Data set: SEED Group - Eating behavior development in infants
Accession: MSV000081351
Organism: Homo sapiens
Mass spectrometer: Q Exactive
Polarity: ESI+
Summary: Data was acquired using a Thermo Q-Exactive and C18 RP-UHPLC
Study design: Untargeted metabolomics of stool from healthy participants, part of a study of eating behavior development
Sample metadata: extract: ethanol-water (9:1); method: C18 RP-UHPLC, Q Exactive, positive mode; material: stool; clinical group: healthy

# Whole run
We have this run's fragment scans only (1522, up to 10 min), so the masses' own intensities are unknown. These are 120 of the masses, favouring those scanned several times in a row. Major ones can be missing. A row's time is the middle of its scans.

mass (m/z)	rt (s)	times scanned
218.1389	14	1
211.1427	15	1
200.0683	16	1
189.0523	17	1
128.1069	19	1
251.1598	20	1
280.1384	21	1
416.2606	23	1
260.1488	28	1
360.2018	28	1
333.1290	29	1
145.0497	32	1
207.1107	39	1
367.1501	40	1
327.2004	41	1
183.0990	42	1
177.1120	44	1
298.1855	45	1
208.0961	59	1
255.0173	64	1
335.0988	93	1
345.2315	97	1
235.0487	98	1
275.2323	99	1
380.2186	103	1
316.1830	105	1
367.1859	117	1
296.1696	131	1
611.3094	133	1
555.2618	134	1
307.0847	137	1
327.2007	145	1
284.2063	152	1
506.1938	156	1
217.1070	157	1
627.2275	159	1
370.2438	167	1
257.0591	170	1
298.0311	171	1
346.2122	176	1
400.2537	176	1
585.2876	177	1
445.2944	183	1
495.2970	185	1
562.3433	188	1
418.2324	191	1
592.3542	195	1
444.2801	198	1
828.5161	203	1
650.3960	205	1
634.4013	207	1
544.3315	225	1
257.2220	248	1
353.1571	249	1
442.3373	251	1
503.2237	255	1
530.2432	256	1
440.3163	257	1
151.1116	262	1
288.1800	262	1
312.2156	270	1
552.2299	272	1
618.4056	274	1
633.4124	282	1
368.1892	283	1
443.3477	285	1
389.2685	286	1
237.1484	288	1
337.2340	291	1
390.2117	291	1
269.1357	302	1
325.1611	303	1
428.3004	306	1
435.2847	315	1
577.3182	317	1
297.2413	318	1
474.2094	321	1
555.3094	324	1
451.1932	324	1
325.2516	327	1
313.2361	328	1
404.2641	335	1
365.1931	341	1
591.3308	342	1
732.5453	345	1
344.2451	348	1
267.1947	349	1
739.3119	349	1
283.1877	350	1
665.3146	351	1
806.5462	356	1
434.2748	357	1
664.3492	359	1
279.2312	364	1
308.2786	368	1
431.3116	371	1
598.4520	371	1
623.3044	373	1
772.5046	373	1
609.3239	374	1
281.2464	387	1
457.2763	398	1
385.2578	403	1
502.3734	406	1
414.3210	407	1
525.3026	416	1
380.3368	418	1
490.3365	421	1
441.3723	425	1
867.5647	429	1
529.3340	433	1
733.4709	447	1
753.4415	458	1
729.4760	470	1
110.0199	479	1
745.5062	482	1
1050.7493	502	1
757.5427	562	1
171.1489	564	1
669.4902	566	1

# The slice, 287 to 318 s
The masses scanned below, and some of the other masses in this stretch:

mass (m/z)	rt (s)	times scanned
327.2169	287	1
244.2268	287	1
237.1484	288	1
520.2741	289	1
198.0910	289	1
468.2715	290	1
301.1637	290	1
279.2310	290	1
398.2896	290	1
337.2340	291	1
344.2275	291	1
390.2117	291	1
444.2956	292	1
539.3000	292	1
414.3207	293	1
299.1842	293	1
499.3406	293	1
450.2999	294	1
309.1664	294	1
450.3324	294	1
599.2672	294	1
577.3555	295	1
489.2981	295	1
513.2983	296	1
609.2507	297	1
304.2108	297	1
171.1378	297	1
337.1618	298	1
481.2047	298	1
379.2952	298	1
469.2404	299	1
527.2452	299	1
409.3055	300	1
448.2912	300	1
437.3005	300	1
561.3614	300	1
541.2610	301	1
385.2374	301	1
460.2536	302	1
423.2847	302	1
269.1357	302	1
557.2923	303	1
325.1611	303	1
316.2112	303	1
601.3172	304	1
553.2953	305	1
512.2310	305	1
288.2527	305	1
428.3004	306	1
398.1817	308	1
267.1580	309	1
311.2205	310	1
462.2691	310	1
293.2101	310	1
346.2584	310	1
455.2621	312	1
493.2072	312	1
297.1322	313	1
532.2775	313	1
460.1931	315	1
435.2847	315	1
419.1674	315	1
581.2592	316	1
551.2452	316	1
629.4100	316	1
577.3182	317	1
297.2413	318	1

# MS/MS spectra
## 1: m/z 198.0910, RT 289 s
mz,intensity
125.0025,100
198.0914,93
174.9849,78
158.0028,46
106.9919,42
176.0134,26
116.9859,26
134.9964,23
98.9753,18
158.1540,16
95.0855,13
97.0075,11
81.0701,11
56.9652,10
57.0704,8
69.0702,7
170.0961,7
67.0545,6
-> Probably not a sample metabolite as such: calcium adduct ion, CaC7H16N3O+.

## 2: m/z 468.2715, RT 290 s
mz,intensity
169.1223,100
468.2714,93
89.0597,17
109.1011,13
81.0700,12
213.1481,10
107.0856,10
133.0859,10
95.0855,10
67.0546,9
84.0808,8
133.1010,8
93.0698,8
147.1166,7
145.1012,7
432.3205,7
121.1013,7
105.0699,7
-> Tentative composition C26H39NNaO5+. Another ion of the same compound would help confirm this.
Peaks:
m/z 67.0546 C5H7+
m/z 81.0700 C6H9+
m/z 84.0808 C5H10N+
m/z 93.0698 C7H9+
m/z 95.0855 C7H11+
m/z 105.0699 C8H9+
m/z 107.0856 C8H11+
m/z 109.1011 C8H13+
m/z 121.1013 C9H13+
m/z 145.1012 C11H13+
m/z 147.1166 C11H15+
m/z 169.1223 C10H17O2+
m/z 213.1481 C12H21O3+
m/z 468.2714 precursor

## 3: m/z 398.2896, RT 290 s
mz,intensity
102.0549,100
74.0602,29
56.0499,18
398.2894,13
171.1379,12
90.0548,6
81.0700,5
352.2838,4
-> A weak lead: FA 17:1 amide of glutamic acid, C22H39NO5, [M+H]+.
Peaks:
m/z 56.0499 C3H6N+
m/z 74.0602 C3H8NO+
m/z 81.0700 C6H9+
m/z 90.0548 C3H8NO2+
m/z 102.0549 C4H8NO2+
m/z 171.1379 C10H19O2+
m/z 352.2838 C21H38NO3+ (CH2O2 lost)
m/z 398.2894 precursor

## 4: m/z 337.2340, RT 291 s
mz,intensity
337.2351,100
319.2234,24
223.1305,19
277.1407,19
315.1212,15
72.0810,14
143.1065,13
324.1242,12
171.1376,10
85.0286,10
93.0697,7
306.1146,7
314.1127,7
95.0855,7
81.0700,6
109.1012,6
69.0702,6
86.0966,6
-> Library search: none. No formula scored well. Losses from the precursor: H2O to 319.2234. Low-mass fragments fit 109.1012 C8H13+, 95.0855 C7H11+, 93.0697 C7H9+, 86.0966 C5H12N+, 85.0286 C4H5O2+, 81.0700 C6H9+, 72.0810 C4H10N+, 69.0702 C5H9+. Often a marker: 86.0966 (leucine or isoleucine immonium); isomers are possible.

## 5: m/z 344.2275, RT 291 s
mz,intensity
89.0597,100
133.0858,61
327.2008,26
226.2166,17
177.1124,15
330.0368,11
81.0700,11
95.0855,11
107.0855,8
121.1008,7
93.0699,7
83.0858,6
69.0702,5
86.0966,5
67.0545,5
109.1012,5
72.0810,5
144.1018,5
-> [M+NH4]+ of C14H30O8, probably heptaethylene glycol, OCCOCCOCCOCCOCCOCCOCCO. Likely class: Organooxygen compounds.
Candidates for C14H30O8 [M+NH4]+, with the chance of each:
heptaethylene glycol, OCCOCCOCCOCCOCCOCCOCCO (88%)
other (12%)
Peaks:
m/z 67.0545 C5H7+
m/z 69.0702 C5H9+
m/z 81.0700 C6H9+
m/z 83.0858 C6H11+
m/z 89.0597 C4H9O2+ (*CCOCCO)
m/z 93.0699 C7H9+
m/z 95.0855 C7H11+
m/z 107.0855 C8H11+
m/z 109.1012 C8H13+
m/z 121.1008 C9H13+
m/z 177.1124 C8H17O4+ (*CCOCCOCCOCCO)
m/z 327.2008 C14H31O8+ (NH3 lost)

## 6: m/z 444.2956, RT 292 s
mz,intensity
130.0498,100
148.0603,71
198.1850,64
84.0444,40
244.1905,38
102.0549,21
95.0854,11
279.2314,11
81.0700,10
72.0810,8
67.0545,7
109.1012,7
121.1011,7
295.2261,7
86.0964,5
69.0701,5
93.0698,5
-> Tentatively 2-(17-carboxyheptadecanoylamino)pentanedioic acid, O=C(O)CCCCCCCCCCCCCCCCC(=O)NC(CCC(=O)O)C(=O)O or a related isomer (C23H41NO7, [M+H]+). Likely class: Carboxylic acids and derivatives.
Candidates for C23H41NO7 [M+H]+, with the chance of each:
2-(17-carboxyheptadecanoylamino)pentanedioic acid, O=C(O)CCCCCCCCCCCCCCCCC(=O)NC(CCC(=O)O)C(=O)O (17%)
O=C(O)CCC(NC(=O)CCCCCCCC1OC1CCCCCCCCO)C(=O)O (in silico) (5%)
CCCCCCC(O)CC1OC1CCCCCCCC(=O)NC(CCC(=O)O)C(=O)O (in silico) (4%)
other (74%)
Peaks:
m/z 67.0545 C5H7+
m/z 69.0701 C5H9+
m/z 72.0810 C4H10N+
m/z 81.0700 C6H9+
m/z 84.0444 C4H6NO+
m/z 86.0964 C5H12N+
m/z 93.0698 C7H9+
m/z 95.0854 C7H11+
m/z 102.0549 C4H8NO2+
m/z 109.1012 C8H13+
m/z 121.1011 C9H13+
m/z 130.0498 C5H8NO3+
m/z 148.0603 C5H10NO4+
m/z 198.1850 C12H24NO+
m/z 244.1905 C13H26NO3+
m/z 279.2314 C18H31O2+
m/z 295.2261 C18H31O3+

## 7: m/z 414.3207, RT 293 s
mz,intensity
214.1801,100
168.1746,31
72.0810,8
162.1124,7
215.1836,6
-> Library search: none. Ranked ion formulas (unconfirmed): C23H44NO5+ 0.87. Top candidate: [M+H]+ of C23H43NO5. Under C23H44NO5+: assigned product ions: 214.1801 C12H24NO2+, 168.1746 C11H22N+, 162.1124 C7H16NO3+, 72.0810 C4H10N+.

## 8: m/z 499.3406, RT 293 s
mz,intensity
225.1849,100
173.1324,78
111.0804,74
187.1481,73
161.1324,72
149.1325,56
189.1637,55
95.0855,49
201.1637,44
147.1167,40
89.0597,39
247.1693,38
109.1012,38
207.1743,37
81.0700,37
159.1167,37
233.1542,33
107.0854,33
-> Likely formula C31H46O5 ([M+H]+, ion C31H47O5+).
Peaks:
m/z 81.0700 C6H9+
m/z 95.0855 C7H11+
m/z 107.0854 C8H11+
m/z 109.1012 C8H13+
m/z 111.0804 C7H11O+
m/z 147.1167 C11H15+
m/z 149.1325 C11H17+
m/z 159.1167 C12H15+
m/z 161.1324 C12H17+
m/z 173.1324 C13H17+
m/z 187.1481 C14H19+
m/z 189.1637 C14H21+
m/z 201.1637 C15H21+
m/z 207.1743 C14H23O+
m/z 225.1849 C14H25O2+
m/z 233.1542 C15H21O2+
m/z 247.1693 C16H23O2+

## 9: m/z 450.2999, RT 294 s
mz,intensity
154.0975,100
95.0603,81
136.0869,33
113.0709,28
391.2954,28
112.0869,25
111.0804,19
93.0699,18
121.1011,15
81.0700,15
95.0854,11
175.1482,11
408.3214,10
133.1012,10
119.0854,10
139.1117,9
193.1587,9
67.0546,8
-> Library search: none. No formula scored well. Low-mass fragments fit 121.1011 C9H13+, 119.0854 C9H11+, 113.0709 C5H9N2O+, 95.0854 C7H11+, 95.0603 C5H7N2+, 93.0699 C7H9+, 81.0700 C6H9+, 67.0546 C5H7+.

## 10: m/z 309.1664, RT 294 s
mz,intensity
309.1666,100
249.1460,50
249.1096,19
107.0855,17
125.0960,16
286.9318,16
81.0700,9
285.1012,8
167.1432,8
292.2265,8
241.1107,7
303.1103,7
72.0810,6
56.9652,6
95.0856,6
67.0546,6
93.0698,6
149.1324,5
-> Tentative composition C15H26NaO5+. A better scan would help confirm this.
Peaks:
m/z 67.0546 C5H7+
m/z 81.0700 C6H9+
m/z 93.0698 C7H9+
m/z 95.0856 C7H11+
m/z 107.0855 C8H11+
m/z 125.0960 C8H13O+
m/z 149.1324 C11H17+
m/z 167.1432 C11H19O+
m/z 249.1096 C12H18NaO4+ (C3H8O lost)
m/z 249.1460 C13H22NaO3+ (C2H4O2 lost)
m/z 309.1666 precursor

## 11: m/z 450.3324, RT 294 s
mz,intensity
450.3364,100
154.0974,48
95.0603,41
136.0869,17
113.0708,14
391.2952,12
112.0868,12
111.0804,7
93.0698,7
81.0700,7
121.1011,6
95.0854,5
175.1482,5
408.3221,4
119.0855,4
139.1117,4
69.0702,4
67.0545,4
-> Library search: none. Ranked ion formulas (unconfirmed): C25H44N3O4+ 0.60. Top candidate: [M+H]+ of C25H43N3O4. Under C25H44N3O4+: assigned ions: 408.3221 C23H42N3O3+, 391.2952 C23H39N2O3+, 175.1482 C13H19+, 154.0974 C7H12N3O+, 139.1117 C9H15O+, 136.0869 C7H10N3+, 121.1011 C9H13+, 119.0855 C9H11+, 113.0708 C5H9N2O+, 112.0868 C5H10N3+, 111.0804 C7H11O+, 95.0854 C7H11+, 95.0603 C5H7N2+, 93.0698 C7H9+, 81.0700 C6H9+, 69.0702 C5H9+, 67.0545 C5H7+.

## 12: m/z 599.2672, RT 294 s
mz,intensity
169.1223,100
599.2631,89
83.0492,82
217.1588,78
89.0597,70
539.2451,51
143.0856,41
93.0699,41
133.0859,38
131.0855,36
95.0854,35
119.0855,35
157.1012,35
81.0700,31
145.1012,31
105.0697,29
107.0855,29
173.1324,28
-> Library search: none. Ranked ion formulas (unconfirmed): C27H44NaO13+ 0.29. Losses from the precursor: C2H4O2 to 539.2451. Low-mass fragments fit 173.1324 C13H17+, 157.1012 C12H13+, 145.1012 C11H13+, 143.0856 C11H11+, 131.0855 C10H11+, 119.0855 C9H11+, 107.0855 C8H11+, 105.0697 C8H9+, 95.0854 C7H11+, 93.0699 C7H9+, 89.0597 C4H9O2+, 83.0492 C5H7O+, 81.0700 C6H9+. Often a marker: 89.0597 (polyethylene glycol unit); isomers are possible.

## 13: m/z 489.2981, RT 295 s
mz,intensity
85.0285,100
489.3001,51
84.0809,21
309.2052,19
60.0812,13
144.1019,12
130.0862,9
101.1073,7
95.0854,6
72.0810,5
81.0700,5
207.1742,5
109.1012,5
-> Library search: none. Ranked ion formulas (unconfirmed): C24H45N2O6S+ 0.28. Low-mass fragments fit 144.1019 C7H14NO2+, 130.0862 C6H12NO2+, 101.1073 C5H13N2+, 95.0854 C7H11+, 85.0285 C4H5O2+, 84.0809 C5H10N+, 81.0700 C6H9+, 72.0810 C4H10N+, 60.0812 C3H10N+. Often a marker: 85.0285 (the acylcarnitine marker), 84.0809 (lysine or pipecolate immonium); isomers are possible.

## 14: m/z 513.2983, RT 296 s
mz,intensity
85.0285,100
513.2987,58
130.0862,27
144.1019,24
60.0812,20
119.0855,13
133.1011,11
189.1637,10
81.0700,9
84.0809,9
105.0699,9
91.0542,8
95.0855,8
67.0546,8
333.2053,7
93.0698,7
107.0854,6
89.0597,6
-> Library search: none. Ranked ion formulas (unconfirmed): C26H45N2O6S+ 0.40. Low-mass fragments fit 119.0855 C9H11+, 107.0854 C8H11+, 105.0699 C8H9+, 95.0855 C7H11+, 93.0698 C7H9+, 91.0542 C7H7+, 89.0597 C4H9O2+, 85.0285 C4H5O2+, 84.0809 C5H10N+, 81.0700 C6H9+, 67.0546 C5H7+, 60.0812 C3H10N+. Often a marker: 85.0285 (the acylcarnitine marker); isomers are possible.

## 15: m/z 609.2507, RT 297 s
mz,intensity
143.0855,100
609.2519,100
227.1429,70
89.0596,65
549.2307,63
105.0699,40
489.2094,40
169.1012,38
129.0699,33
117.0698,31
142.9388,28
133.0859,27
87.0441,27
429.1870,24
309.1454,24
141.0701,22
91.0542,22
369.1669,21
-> Likely formula C28H42O13 ([M+Na]+, ion C28H42NaO13+).
Peaks:
m/z 87.0441 C4H7O2+
m/z 89.0596 C4H9O2+
m/z 91.0542 C7H7+
m/z 105.0699 C8H9+
m/z 117.0698 C9H9+
m/z 129.0699 C10H9+
m/z 141.0701 C11H9+
m/z 143.0855 C11H11+
m/z 169.1012 C13H13+
m/z 227.1429 C16H19O+
m/z 309.1454 C18H22NaO3+
m/z 369.1669 C20H26NaO5+
m/z 429.1870 C22H30NaO7+
m/z 549.2307 C26H38NaO11+ (C2H4O2 lost)
m/z 609.2519 precursor

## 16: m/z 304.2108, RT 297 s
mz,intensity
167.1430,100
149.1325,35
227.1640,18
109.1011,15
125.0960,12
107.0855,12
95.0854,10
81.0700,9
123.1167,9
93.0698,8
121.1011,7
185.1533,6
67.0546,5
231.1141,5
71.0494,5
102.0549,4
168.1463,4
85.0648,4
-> Likely formula C15H26O5 ([M+NH4]+, ion C15H30NO5+).
Peaks:
m/z 67.0546 C5H7+
m/z 71.0494 C4H7O+
m/z 81.0700 C6H9+
m/z 85.0648 C5H9O+
m/z 93.0698 C7H9+
m/z 95.0854 C7H11+
m/z 107.0855 C8H11+
m/z 109.1011 C8H13+
m/z 121.1011 C9H13+
m/z 123.1167 C9H15+
m/z 125.0960 C8H13O+
m/z 149.1325 C11H17+
m/z 167.1430 C11H19O+
m/z 185.1533 C11H21O2+
m/z 227.1640 C13H23O3+ (C2H7NO2 lost)

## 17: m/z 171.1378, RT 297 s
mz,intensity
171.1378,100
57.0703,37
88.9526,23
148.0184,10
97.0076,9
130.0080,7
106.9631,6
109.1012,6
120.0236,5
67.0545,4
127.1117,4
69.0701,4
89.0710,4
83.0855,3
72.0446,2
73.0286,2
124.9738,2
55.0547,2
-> Tentatively 2-hydroxyethyl octanoate, CCCCCCCC(=O)OCCO or a related isomer (C10H20O3, [M+H-H2O]+).

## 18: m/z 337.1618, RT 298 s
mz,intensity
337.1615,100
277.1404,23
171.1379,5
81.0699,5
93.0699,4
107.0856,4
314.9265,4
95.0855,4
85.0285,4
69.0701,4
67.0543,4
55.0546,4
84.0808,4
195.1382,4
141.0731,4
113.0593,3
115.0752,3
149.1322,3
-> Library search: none. No formula scored well. Losses from the precursor: C2H4O2 to 277.1404. Low-mass fragments fit 149.1322 C11H17+, 107.0856 C8H11+, 95.0855 C7H11+, 93.0699 C7H9+, 85.0285 C4H5O2+, 84.0808 C5H10N+, 81.0699 C6H9+, 69.0701 C5H9+, 67.0543 C5H7+, 55.0546 C4H7+. Often a marker: 84.0808 (lysine or pipecolate immonium); isomers are possible.

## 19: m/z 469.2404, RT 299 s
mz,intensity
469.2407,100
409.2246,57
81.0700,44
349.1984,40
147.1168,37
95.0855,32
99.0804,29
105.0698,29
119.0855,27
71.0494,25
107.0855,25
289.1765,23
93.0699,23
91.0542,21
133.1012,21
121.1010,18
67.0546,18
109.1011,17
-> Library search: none. No formula scored well. Losses from the precursor: C6H12O6 to 289.1765. Low-mass fragments fit 147.1168 C11H15+, 121.1010 C9H13+, 119.0855 C9H11+, 109.1011 C8H13+, 107.0855 C8H11+, 105.0698 C8H9+, 95.0855 C7H11+, 93.0699 C7H9+, 91.0542 C7H7+, 81.0700 C6H9+, 71.0494 C4H7O+, 67.0546 C5H7+. Often a marker: 91.0542 (benzyl or tropylium); isomers are possible.

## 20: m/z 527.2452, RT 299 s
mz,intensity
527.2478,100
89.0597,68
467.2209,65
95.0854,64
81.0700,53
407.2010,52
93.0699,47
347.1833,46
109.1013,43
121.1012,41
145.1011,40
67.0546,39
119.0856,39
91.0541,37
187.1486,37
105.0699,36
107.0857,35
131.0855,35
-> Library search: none. Ranked ion formulas (unconfirmed): C21H39N2O13+ 0.14. Losses from the precursor: C6H12O6 to 347.1833. Low-mass fragments fit 145.1011 C11H13+, 131.0855 C10H11+, 121.1012 C9H13+, 119.0856 C9H11+, 109.1013 C8H13+, 107.0857 C8H11+, 105.0699 C8H9+, 95.0854 C7H11+, 93.0699 C7H9+, 91.0541 C7H7+, 89.0597 C4H9O2+, 81.0700 C6H9+, 67.0546 C5H7+. Often a marker: 91.0541 (benzyl or tropylium), 89.0597 (polyethylene glycol unit); isomers are possible.

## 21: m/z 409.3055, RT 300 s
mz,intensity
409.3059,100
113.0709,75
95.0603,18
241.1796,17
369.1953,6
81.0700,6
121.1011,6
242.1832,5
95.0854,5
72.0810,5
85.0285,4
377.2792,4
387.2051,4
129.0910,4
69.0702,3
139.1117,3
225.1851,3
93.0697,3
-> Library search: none. Ranked ion formulas (unconfirmed): C23H41N2O4+ 0.46. Low-mass fragments fit 121.1011 C9H13+, 113.0709 C5H9N2O+, 95.0854 C7H11+, 95.0603 C5H7N2+, 85.0285 C4H5O2+, 81.0700 C6H9+, 72.0810 C4H10N+.

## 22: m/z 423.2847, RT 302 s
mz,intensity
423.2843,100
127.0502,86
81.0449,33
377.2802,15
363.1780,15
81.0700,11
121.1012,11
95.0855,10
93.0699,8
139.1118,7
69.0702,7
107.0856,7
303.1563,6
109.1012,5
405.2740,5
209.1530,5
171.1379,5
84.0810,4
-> Tentative composition C26H40NaO3+. Another ion of the same compound would help confirm this.

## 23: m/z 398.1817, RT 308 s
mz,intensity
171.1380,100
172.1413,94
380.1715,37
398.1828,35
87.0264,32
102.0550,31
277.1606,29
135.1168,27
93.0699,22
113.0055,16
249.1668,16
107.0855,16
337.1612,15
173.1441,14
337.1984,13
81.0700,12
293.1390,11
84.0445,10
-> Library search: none. No formula scored well. Losses from the precursor: H2O to 380.1715. Low-mass fragments fit 135.1168 C10H15+, 107.0855 C8H11+, 102.0550 C4H8NO2+, 93.0699 C7H9+, 84.0445 C4H6NO+, 81.0700 C6H9+.

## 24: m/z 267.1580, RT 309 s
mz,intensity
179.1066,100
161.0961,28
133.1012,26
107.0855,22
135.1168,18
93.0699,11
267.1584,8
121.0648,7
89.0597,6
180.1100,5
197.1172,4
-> Likely formula C15H22O4 ([M+H]+, ion C15H23O4+).
Candidates for C15H22O4 [M+H]+, with the chance of each:
CC(C)C(=O)OCC1OC(=O)C2C3CCCC3C12C (6%)
CCCC(=O)OC1CC(C)(C)C2=CC(=O)OC2(C)C1 (in silico) (4%)
other (90%)
Peaks:
m/z 93.0699 C7H9+
m/z 107.0855 C8H11+
m/z 121.0648 C8H9O+
m/z 135.1168 C10H15+
m/z 161.0961 C11H13O+
m/z 179.1066 C11H15O2+ (C4H8O2 lost)
m/z 197.1172 C11H17O3+ (C4H6O lost)
m/z 267.1584 precursor

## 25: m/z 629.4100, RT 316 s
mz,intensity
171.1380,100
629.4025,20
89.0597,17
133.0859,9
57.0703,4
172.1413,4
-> [M+H]+ of C30H60O13; best candidate, uncertain: CCCCCCCC(=O)OCCOCCOCCOCCOCCOCCOCCOCCOCCOCCOCCO. Likely class: Fatty Acyls.
Candidates for C30H60O13 [M+H]+, with the chance of each:
CCCCCCCC(=O)OCCOCCOCCOCCOCCOCCOCCOCCOCCOCCOCCO (67%)
CCCCC(CC)C(=O)OCCOCCOCCOCCOCCOCCOCCOCCOCCOCCOCCO (7%)
other (26%)
Peaks:
m/z 57.0703 C4H9+
m/z 89.0597 C4H9O2+
m/z 171.1380 C10H19O2+

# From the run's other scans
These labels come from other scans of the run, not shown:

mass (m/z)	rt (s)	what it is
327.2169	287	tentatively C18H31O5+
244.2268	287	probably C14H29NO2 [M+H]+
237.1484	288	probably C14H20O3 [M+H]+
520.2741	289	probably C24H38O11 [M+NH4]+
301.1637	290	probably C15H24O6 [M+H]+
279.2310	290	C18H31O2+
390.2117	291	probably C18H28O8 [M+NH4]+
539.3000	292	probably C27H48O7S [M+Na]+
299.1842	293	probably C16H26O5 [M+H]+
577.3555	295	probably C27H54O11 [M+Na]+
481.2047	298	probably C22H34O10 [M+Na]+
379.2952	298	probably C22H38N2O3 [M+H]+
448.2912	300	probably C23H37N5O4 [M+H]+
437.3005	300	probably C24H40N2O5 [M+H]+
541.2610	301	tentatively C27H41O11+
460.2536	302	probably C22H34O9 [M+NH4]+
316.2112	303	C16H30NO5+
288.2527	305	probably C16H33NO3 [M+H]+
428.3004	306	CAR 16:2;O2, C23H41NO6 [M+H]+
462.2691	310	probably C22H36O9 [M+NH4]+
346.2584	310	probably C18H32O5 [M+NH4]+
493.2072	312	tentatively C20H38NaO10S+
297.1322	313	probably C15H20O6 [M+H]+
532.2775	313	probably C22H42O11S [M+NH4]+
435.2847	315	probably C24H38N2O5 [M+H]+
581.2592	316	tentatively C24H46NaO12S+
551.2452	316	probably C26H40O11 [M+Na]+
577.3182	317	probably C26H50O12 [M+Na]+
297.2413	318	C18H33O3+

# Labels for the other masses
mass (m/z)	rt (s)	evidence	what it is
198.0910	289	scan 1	probably a calcium adduct ion
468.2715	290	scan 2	tentatively C26H39NNaO5+
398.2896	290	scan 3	tentatively FA 17:1 amide of glutamic acid, C22H39NO5 [M+H]+
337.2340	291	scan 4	unknown
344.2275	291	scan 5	likely heptaethylene glycol, C14H30O8 [M+NH4]+, usually a lab contaminant
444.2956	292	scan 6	tentatively 2-(17-carboxyheptadecanoylamino)pentanedioic acid or an isomer, C23H41NO7 [M+H]+
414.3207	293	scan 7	unknown
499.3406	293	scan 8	probably C31H46O5 [M+H]+
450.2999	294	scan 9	unknown
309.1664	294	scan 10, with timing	probably [M+Na]+ of the molecule that gives 304.2108 (C15H26O5)
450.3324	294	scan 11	unknown
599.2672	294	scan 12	unknown
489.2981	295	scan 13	unknown
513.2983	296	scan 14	unknown
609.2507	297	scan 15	probably C28H42O13 [M+Na]+
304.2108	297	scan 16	probably C15H26O5 [M+NH4]+
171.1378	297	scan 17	tentatively 2-hydroxyethyl octanoate or an isomer, C10H20O3 [M+H-H2O]+
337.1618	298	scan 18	unknown
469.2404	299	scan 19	unknown
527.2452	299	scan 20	unknown
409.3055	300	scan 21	unknown
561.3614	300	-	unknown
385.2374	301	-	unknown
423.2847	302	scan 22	tentatively C26H40NaO3+
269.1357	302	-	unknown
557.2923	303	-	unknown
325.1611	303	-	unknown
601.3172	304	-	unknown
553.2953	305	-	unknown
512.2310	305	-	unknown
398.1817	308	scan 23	unknown
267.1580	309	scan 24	probably C15H22O4 [M+H]+
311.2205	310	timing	probably [M+H-H2O]+ of the molecule that gives 346.2584 (C18H32O5)
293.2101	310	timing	probably [M+H-2H2O]+ of the molecule that gives 346.2584 (C18H32O5)
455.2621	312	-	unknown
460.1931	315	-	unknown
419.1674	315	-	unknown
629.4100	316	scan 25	tentatively CCCCCCCC(=O)OCCOCCOCCOCCOCCOCCOCCOCCOCCOCCOCCO, C30H60O13 [M+H]+, usually a lab contaminant

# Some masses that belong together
- At 297 s, 2 masses probably come from one molecule, C15H26O5: 304.2108 [M+NH4]+ and 309.1664 [M+Na]+.
- At 310 s, 3 masses probably come from one molecule, C18H32O5: 346.2584 [M+NH4]+, 311.2205 [M+H-H2O]+ and 293.2101 [M+H-2H2O]+.